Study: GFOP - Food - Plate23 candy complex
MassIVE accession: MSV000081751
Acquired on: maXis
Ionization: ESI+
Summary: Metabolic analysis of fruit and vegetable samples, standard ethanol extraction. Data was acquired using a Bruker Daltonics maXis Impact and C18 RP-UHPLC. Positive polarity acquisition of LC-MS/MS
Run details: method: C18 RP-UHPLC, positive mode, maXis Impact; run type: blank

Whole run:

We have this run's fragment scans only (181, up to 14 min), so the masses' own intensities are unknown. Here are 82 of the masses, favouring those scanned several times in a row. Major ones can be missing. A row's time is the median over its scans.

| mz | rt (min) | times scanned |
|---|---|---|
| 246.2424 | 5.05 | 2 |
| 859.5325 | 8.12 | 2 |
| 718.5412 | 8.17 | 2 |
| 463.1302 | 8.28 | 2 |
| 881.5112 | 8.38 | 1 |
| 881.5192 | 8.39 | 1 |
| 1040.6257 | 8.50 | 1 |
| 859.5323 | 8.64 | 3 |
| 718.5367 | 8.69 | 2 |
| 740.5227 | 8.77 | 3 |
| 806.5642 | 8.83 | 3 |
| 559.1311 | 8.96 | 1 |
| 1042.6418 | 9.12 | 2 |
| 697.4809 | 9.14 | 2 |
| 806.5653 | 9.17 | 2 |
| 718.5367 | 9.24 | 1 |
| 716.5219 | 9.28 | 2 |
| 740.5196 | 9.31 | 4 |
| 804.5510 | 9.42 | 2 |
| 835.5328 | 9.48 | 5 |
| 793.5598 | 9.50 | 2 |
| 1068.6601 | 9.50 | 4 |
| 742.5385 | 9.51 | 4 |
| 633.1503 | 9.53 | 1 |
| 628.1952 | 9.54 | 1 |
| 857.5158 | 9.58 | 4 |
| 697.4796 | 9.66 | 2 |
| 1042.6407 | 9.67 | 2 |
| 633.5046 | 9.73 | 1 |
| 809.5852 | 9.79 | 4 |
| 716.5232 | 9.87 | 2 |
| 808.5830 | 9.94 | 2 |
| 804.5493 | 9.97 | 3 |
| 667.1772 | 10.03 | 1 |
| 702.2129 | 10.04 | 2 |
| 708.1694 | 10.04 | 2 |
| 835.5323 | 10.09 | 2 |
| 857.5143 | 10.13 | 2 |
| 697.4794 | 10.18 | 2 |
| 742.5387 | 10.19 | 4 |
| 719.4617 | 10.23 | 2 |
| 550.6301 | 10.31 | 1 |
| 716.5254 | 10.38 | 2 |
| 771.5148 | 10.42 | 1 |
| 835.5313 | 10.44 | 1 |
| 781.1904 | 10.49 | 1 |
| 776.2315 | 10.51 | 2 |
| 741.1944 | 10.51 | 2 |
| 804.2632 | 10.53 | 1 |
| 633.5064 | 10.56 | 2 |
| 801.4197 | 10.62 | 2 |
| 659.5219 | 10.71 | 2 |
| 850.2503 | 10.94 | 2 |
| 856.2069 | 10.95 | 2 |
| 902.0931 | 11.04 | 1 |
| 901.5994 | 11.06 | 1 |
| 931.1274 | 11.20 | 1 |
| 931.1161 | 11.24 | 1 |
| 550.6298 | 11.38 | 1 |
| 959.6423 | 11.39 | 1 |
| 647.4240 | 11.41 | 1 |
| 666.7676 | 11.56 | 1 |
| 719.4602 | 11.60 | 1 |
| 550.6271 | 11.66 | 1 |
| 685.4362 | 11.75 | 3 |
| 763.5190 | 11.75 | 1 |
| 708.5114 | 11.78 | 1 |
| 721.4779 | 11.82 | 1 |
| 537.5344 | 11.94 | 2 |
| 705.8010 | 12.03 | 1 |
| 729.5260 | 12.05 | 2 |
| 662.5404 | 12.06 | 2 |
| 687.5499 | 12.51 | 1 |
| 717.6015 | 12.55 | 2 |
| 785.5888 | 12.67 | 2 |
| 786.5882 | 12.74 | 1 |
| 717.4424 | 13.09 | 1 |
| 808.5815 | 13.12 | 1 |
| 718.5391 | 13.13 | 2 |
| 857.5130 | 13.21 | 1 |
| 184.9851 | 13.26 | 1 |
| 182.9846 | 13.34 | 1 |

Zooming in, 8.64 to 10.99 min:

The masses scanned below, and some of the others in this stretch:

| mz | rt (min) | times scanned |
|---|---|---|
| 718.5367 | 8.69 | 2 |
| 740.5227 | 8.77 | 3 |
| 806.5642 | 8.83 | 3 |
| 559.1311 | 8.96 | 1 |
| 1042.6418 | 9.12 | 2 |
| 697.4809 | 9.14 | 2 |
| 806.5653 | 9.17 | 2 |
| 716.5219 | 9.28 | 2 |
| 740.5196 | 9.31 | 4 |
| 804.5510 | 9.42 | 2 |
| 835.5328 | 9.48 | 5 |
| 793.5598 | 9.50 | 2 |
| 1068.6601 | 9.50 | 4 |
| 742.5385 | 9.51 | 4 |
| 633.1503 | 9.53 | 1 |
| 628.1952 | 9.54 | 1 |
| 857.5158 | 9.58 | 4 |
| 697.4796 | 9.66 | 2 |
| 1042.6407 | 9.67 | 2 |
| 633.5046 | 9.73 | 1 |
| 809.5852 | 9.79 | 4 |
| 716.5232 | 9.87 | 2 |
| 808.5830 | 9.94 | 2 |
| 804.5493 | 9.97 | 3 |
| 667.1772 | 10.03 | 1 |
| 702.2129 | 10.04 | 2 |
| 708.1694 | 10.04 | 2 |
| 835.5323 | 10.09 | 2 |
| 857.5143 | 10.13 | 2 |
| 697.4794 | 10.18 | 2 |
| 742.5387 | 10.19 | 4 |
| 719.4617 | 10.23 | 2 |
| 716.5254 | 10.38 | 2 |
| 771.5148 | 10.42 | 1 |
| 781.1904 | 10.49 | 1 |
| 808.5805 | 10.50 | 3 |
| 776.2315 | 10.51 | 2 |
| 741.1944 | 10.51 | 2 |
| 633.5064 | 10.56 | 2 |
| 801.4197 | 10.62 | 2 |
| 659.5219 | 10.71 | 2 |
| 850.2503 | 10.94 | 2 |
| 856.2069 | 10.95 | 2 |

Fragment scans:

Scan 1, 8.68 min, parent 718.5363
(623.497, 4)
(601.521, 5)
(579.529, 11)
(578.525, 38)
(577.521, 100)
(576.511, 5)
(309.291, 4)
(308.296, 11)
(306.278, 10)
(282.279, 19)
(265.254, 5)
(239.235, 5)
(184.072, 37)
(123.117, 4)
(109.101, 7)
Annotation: The ion is C39H77NO8P+.

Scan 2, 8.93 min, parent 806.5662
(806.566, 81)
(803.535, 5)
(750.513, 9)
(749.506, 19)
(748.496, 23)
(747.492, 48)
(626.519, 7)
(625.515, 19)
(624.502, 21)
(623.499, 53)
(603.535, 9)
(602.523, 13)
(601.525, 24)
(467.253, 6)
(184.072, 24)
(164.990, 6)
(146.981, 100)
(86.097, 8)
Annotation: Best ion formula, uncertain: C44H82NNaO8P+. Confidence 0.74.
Peak assignments: 146.981 = C2H5NaO4P+ | 603.535 = C39H71O4+ | 747.492 = C41H73NaO8P+ (loss of C3H9N) | 749.506 = C41H75NaO8P+ (loss of C3H7N) | 806.566 = C44H82NNaO8P+ precursor

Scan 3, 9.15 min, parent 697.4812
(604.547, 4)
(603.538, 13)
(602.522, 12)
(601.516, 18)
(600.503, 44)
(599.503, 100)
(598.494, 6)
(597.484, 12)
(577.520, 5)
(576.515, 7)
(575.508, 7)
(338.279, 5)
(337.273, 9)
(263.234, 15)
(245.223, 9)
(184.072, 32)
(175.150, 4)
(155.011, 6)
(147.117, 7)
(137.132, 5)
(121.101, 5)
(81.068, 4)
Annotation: Precursor loses H3PO4 to 599.503.

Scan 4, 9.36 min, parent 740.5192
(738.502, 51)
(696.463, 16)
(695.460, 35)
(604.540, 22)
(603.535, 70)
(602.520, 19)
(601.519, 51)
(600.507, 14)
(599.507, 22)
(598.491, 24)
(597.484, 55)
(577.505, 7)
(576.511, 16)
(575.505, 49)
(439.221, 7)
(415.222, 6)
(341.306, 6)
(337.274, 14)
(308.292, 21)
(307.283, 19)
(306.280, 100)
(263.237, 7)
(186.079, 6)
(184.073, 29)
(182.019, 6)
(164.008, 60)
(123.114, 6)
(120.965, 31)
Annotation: Best ion formula, uncertain: C41H75NO8P+. Confidence 0.81. Class: Glycerophospholipids.
Peak assignments: 263.237 = C18H31O+ | 306.280 = C20H36NO+ | 308.292 = C20H38NO+ | 337.274 = C21H37O3+ | 341.306 = C21H41O3+ | 415.222 = C21H36O6P+ | 439.221 = C23H36O6P+ | 575.505 = C40H65NO+• | 598.491 = C35H69NO4P+ | 600.507 = C35H71NO4P+ | 601.519 = C39H69O4+ | 603.535 = C39H71O4+ | 695.460 = C39H68O8P+ (loss of C2H7N)

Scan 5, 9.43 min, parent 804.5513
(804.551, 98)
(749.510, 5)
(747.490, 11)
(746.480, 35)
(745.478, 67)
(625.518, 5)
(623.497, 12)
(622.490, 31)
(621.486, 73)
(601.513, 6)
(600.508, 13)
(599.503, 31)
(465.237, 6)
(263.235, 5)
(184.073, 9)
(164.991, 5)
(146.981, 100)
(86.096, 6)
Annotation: Tentatively the lipid PC 36:4 (C44H80NO8P, [M+Na]+). Confidence 0.60.
Peak assignments: 86.096 = C5H12N+ | 146.981 = C2H5NaO4P+ | 164.991 = C2H7NaO5P+ | 599.503 = C39H67O4+ | 745.478 = C41H71NaO8P+ (loss of C3H9N) | 746.480 = C41H72NaO8P+• | 747.490 = C41H73NaO8P+ (loss of C3H7N) | 804.551 = C44H80NNaO8P+ precursor

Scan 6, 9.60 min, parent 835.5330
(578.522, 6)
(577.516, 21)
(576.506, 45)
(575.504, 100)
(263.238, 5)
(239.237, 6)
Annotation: Tentatively the lipid PI 34:2 (C43H79O13P, [M+H]+). Confidence 0.64.
Peak assignments: 239.237 = C16H31O+ | 575.504 = C37H67O4+ | 577.516 = C37H69O4+

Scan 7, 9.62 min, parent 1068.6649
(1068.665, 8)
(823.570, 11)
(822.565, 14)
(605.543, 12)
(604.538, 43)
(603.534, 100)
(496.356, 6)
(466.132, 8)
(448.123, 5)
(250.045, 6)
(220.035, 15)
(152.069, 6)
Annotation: C53H99NO18P+; most likely C53H98NO18P as [M+H]+. No structure assigned. Confidence 0.77.
Peak assignments: 220.035 = C7H11NO5P+ | 603.534 = C39H71O4+ | 1068.665 = C53H99NO18P+ precursor
Candidates for C53H98NO18P [M+H]+, with the chance of each: CCCCCCCCC=CCCCCCCCC(=O)OCC(COP(=O)(O)OCCNCC1(O)OCC(O)C(OC2OC(CO)C(O)C(O)C2O)C1O)OC(=O)CCCCCCCC=CCCCCCCCC (in silico) 0.13 | something else 0.87

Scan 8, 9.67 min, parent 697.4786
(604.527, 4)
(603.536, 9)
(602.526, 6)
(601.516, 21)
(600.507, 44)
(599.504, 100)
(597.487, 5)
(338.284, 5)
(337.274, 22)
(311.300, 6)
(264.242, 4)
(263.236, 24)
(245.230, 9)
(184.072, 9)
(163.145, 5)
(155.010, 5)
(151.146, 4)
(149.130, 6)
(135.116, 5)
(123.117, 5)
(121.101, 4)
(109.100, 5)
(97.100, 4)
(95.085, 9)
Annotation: Tentatively the lipid PA 36:4 (C39H69O8P, [M+H]+). Confidence 0.52.
Peak assignments: 95.085 = C7H11+ | 97.100 = C7H13+ | 121.101 = C9H13+ | 123.117 = C9H15+ | 135.116 = C10H15+ | 155.010 = C3H8O5P+ | 263.236 = C18H31O+ | 337.274 = C21H37O3+ | 597.487 = C39H65O4+ | 599.504 = C39H67O4+ (loss of H3PO4) | 601.516 = C39H69O4+ (loss of HO4P)

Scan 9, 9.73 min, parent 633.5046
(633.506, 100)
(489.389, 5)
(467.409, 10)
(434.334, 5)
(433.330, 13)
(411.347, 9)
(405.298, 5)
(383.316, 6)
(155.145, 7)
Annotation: The ion is C37H70NaO6+. Confidence 0.99.
Peak assignments: 383.316 = C23H43O4+ | 405.298 = C23H42NaO4+ | 411.347 = C25H47O4+ | 467.409 = C29H55O4+ | 489.389 = C29H54NaO4+ | 633.506 = C37H70NaO6+ precursor

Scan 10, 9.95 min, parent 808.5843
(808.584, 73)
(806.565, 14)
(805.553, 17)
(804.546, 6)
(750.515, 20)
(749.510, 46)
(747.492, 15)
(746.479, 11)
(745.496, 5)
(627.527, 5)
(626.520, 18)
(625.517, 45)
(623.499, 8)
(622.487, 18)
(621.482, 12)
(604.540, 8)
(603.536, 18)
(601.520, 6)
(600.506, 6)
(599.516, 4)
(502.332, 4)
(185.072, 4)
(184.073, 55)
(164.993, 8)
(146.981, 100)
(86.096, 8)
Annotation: The ion is C44H84NNaO8P+. This scan alone may not settle the call. Confidence 0.92.
Peak assignments: 86.096 = C5H12N+ | 146.981 = C2H5NaO4P+ | 621.482 = C34H70O7P+ | 749.510 = C41H75NaO8P+ (loss of C3H9N) | 808.584 = C44H84NNaO8P+ precursor

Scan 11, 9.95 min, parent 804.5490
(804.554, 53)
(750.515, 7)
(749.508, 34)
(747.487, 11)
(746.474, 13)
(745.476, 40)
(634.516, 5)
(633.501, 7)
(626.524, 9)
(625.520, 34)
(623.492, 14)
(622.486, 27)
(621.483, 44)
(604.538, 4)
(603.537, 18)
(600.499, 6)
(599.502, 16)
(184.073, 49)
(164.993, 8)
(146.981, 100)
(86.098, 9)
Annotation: Tentatively the lipid PC 36:4 (C44H80NO8P, [M+Na]+). Confidence 0.59.
Peak assignments: 146.981 = C2H5NaO4P+ | 164.993 = C2H7NaO5P+ | 603.537 = C42H69NO+• | 625.520 = C41H69O4+ | 745.476 = C41H71NaO8P+ (loss of C3H9N) | 746.474 = C40H70NNaO8P+ (loss of C4H10) | 747.487 = C41H73NaO8P+ (loss of C3H7N) | 804.554 = C44H80NNaO8P+ precursor

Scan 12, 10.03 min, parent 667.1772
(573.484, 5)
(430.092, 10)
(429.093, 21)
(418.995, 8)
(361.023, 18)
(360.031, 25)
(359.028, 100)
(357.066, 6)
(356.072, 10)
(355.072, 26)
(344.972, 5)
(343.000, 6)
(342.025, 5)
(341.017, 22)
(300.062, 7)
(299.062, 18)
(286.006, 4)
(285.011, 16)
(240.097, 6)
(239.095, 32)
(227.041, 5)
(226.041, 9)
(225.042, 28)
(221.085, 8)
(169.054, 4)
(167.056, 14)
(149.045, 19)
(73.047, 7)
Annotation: Reads as siloxane background ion. Confidence 0.95.

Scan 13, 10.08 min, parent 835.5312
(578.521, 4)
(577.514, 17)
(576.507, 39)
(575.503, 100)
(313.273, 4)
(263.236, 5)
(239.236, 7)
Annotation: Tentatively the lipid PI 34:2 (C43H79O13P, [M+H]+). Confidence 0.64.
Peak assignments: 239.236 = C16H31O+ | 263.236 = C18H31O+ | 313.273 = C19H37O3+ | 575.503 = C37H67O4+ | 577.514 = C37H69O4+

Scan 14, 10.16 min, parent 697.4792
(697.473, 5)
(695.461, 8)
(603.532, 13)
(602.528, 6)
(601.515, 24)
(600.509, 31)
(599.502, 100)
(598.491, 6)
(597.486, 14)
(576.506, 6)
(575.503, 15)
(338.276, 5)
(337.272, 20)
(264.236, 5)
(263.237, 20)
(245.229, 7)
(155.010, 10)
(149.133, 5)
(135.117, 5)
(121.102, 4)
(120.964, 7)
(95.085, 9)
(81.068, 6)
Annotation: Tentatively the lipid PA 36:4 (C39H69O8P, [M+H]+). Confidence 0.51.
Peak assignments: 95.085 = C7H11+ | 135.117 = C10H15+ | 149.133 = C11H17+ | 155.010 = C3H8O5P+ | 263.237 = C18H31O+ | 337.272 = C21H37O3+ | 575.503 = C37H67O4+ | 597.486 = C39H65O4+ | 599.502 = C39H67O4+ (loss of H3PO4) | 600.509 = C39H68O4+• | 601.515 = C39H69O4+ (loss of HO4P) | 697.473 = C39H70O8P+ precursor

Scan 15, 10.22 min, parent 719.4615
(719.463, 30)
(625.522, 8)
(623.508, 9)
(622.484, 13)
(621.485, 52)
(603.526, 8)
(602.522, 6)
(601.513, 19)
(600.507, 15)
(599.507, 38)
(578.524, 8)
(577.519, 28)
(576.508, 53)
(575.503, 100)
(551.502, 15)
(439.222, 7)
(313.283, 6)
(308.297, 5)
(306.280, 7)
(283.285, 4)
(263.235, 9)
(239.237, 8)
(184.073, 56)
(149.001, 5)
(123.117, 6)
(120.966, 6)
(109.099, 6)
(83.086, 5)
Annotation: Comes out with scan 14, and together they fit one molecule, C39H69O8P, as [M+H]+ there and [M+Na]+ here. Without that clue: Precursor loses H3PO4 to 621.485.

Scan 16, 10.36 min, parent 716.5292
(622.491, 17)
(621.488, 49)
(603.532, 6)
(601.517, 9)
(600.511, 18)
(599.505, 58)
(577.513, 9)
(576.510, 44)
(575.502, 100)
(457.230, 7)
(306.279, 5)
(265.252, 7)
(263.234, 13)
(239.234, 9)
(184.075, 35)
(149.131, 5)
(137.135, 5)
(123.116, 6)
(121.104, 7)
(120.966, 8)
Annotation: Not annotated.

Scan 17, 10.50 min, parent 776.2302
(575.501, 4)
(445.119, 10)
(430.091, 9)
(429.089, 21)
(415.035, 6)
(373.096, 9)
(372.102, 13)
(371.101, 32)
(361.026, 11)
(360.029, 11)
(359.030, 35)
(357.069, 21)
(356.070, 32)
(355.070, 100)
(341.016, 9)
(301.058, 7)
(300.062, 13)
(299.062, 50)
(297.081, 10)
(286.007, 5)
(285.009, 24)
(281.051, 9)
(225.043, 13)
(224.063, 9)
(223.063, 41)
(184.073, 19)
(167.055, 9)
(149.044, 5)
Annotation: Reads as siloxane background ion. Confidence 0.95.

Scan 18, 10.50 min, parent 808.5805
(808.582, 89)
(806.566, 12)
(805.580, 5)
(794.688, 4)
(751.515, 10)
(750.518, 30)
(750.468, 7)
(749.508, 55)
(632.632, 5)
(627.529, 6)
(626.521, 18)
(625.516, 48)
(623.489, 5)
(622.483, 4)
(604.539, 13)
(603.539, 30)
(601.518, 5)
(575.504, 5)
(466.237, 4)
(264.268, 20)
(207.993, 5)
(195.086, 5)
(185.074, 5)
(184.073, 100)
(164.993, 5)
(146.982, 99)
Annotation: Precursor loses C3H9N to 749.508. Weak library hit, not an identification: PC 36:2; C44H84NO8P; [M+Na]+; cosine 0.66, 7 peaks.

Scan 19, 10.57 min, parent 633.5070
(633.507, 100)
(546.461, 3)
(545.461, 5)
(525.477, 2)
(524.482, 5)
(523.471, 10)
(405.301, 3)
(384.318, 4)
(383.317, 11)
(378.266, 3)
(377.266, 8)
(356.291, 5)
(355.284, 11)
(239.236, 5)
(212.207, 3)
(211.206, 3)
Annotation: The ion is C37H70NaO6+. Confidence 1.00. Class: Glycerolipids.
Peak assignments: 211.206 = C14H27O+ | 239.236 = C16H31O+ | 355.284 = C21H39O4+ | 377.266 = C21H38NaO4+ | 633.507 = C37H70NaO6+ precursor

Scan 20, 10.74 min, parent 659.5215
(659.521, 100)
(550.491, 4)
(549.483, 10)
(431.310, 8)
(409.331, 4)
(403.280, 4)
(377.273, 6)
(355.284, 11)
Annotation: Best ion formula, uncertain: C39H72NaO6+.
Peak assignments: 355.284 = C21H39O4+ | 403.280 = C23H40NaO4+ | 409.331 = C25H45O4+ | 431.310 = C25H44NaO4+ | 659.521 = C39H72NaO6+ precursor

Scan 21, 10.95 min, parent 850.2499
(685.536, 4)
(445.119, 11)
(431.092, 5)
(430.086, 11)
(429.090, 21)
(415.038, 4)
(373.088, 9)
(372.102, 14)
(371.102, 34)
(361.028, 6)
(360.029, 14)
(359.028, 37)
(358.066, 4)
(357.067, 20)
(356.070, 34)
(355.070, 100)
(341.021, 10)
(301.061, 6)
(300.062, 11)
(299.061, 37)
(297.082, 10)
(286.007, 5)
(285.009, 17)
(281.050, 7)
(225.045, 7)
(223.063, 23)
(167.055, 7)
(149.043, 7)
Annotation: Reads as siloxane background ion. Confidence 0.95.

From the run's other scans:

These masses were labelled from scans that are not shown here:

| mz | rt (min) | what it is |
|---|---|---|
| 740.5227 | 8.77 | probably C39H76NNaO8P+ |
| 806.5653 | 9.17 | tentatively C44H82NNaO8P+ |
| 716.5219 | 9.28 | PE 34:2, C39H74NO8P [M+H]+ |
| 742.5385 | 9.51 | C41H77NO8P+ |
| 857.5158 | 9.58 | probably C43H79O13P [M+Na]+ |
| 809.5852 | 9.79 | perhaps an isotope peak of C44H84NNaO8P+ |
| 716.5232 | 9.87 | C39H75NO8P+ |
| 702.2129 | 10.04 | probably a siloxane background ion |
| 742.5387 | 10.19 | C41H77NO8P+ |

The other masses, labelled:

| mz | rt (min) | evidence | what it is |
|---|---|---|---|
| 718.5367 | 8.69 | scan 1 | probably C39H77NO8P+ |
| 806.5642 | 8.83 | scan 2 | tentatively C44H82NNaO8P+ |
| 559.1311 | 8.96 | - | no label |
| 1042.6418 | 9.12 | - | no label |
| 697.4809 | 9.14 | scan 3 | no label |
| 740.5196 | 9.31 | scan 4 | tentatively C41H75NO8P+ |
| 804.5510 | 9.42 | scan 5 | tentatively PC 36:4, C44H80NO8P [M+Na]+ |
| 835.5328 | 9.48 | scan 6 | tentatively PI 34:2, C43H79O13P [M+H]+ |
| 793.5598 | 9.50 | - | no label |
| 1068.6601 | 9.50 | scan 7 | probably C53H98NO18P [M+H]+ |
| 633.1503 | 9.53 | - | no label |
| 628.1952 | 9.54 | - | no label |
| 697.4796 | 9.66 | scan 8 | tentatively PA 36:4, C39H69O8P [M+H]+ |
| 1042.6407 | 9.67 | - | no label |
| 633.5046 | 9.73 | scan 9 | C37H70NaO6+ |
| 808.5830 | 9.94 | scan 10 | probably C44H84NNaO8P+ |
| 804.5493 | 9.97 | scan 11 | tentatively PC 36:4, C44H80NO8P [M+Na]+ |
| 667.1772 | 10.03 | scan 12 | probably a siloxane background ion |
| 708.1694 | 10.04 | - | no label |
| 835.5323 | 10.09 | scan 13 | tentatively PI 34:2, C43H79O13P [M+H]+ |
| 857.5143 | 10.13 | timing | probably [M+Na]+ of the molecule that gives 835.5323 (tentatively PI 34:2) |
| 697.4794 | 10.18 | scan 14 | tentatively PA 36:4, C39H69O8P [M+H]+ |
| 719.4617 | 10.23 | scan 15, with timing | probably [M+Na]+ of the molecule that gives 697.4794 (tentatively PA 36:4) |
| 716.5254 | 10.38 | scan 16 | no label |
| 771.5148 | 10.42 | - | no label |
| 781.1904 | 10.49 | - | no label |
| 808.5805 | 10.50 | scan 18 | no label |
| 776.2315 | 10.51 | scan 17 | probably a siloxane background ion |
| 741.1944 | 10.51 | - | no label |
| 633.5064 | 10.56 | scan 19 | C37H70NaO6+ |
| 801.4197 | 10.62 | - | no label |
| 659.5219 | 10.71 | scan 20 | tentatively C39H72NaO6+ |
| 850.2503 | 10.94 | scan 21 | probably a siloxane background ion |
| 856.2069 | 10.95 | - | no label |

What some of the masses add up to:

- At 10.09 min, 2 masses probably come from one molecule, tentatively PI 34:2 (C43H79O13P): 835.5323 [M+H]+ and 857.5143 [M+Na]+.
- At 10.18 min, 2 masses probably come from one molecule, tentatively PA 36:4 (C39H69O8P): 697.4794 [M+H]+ and 719.4617 [M+Na]+.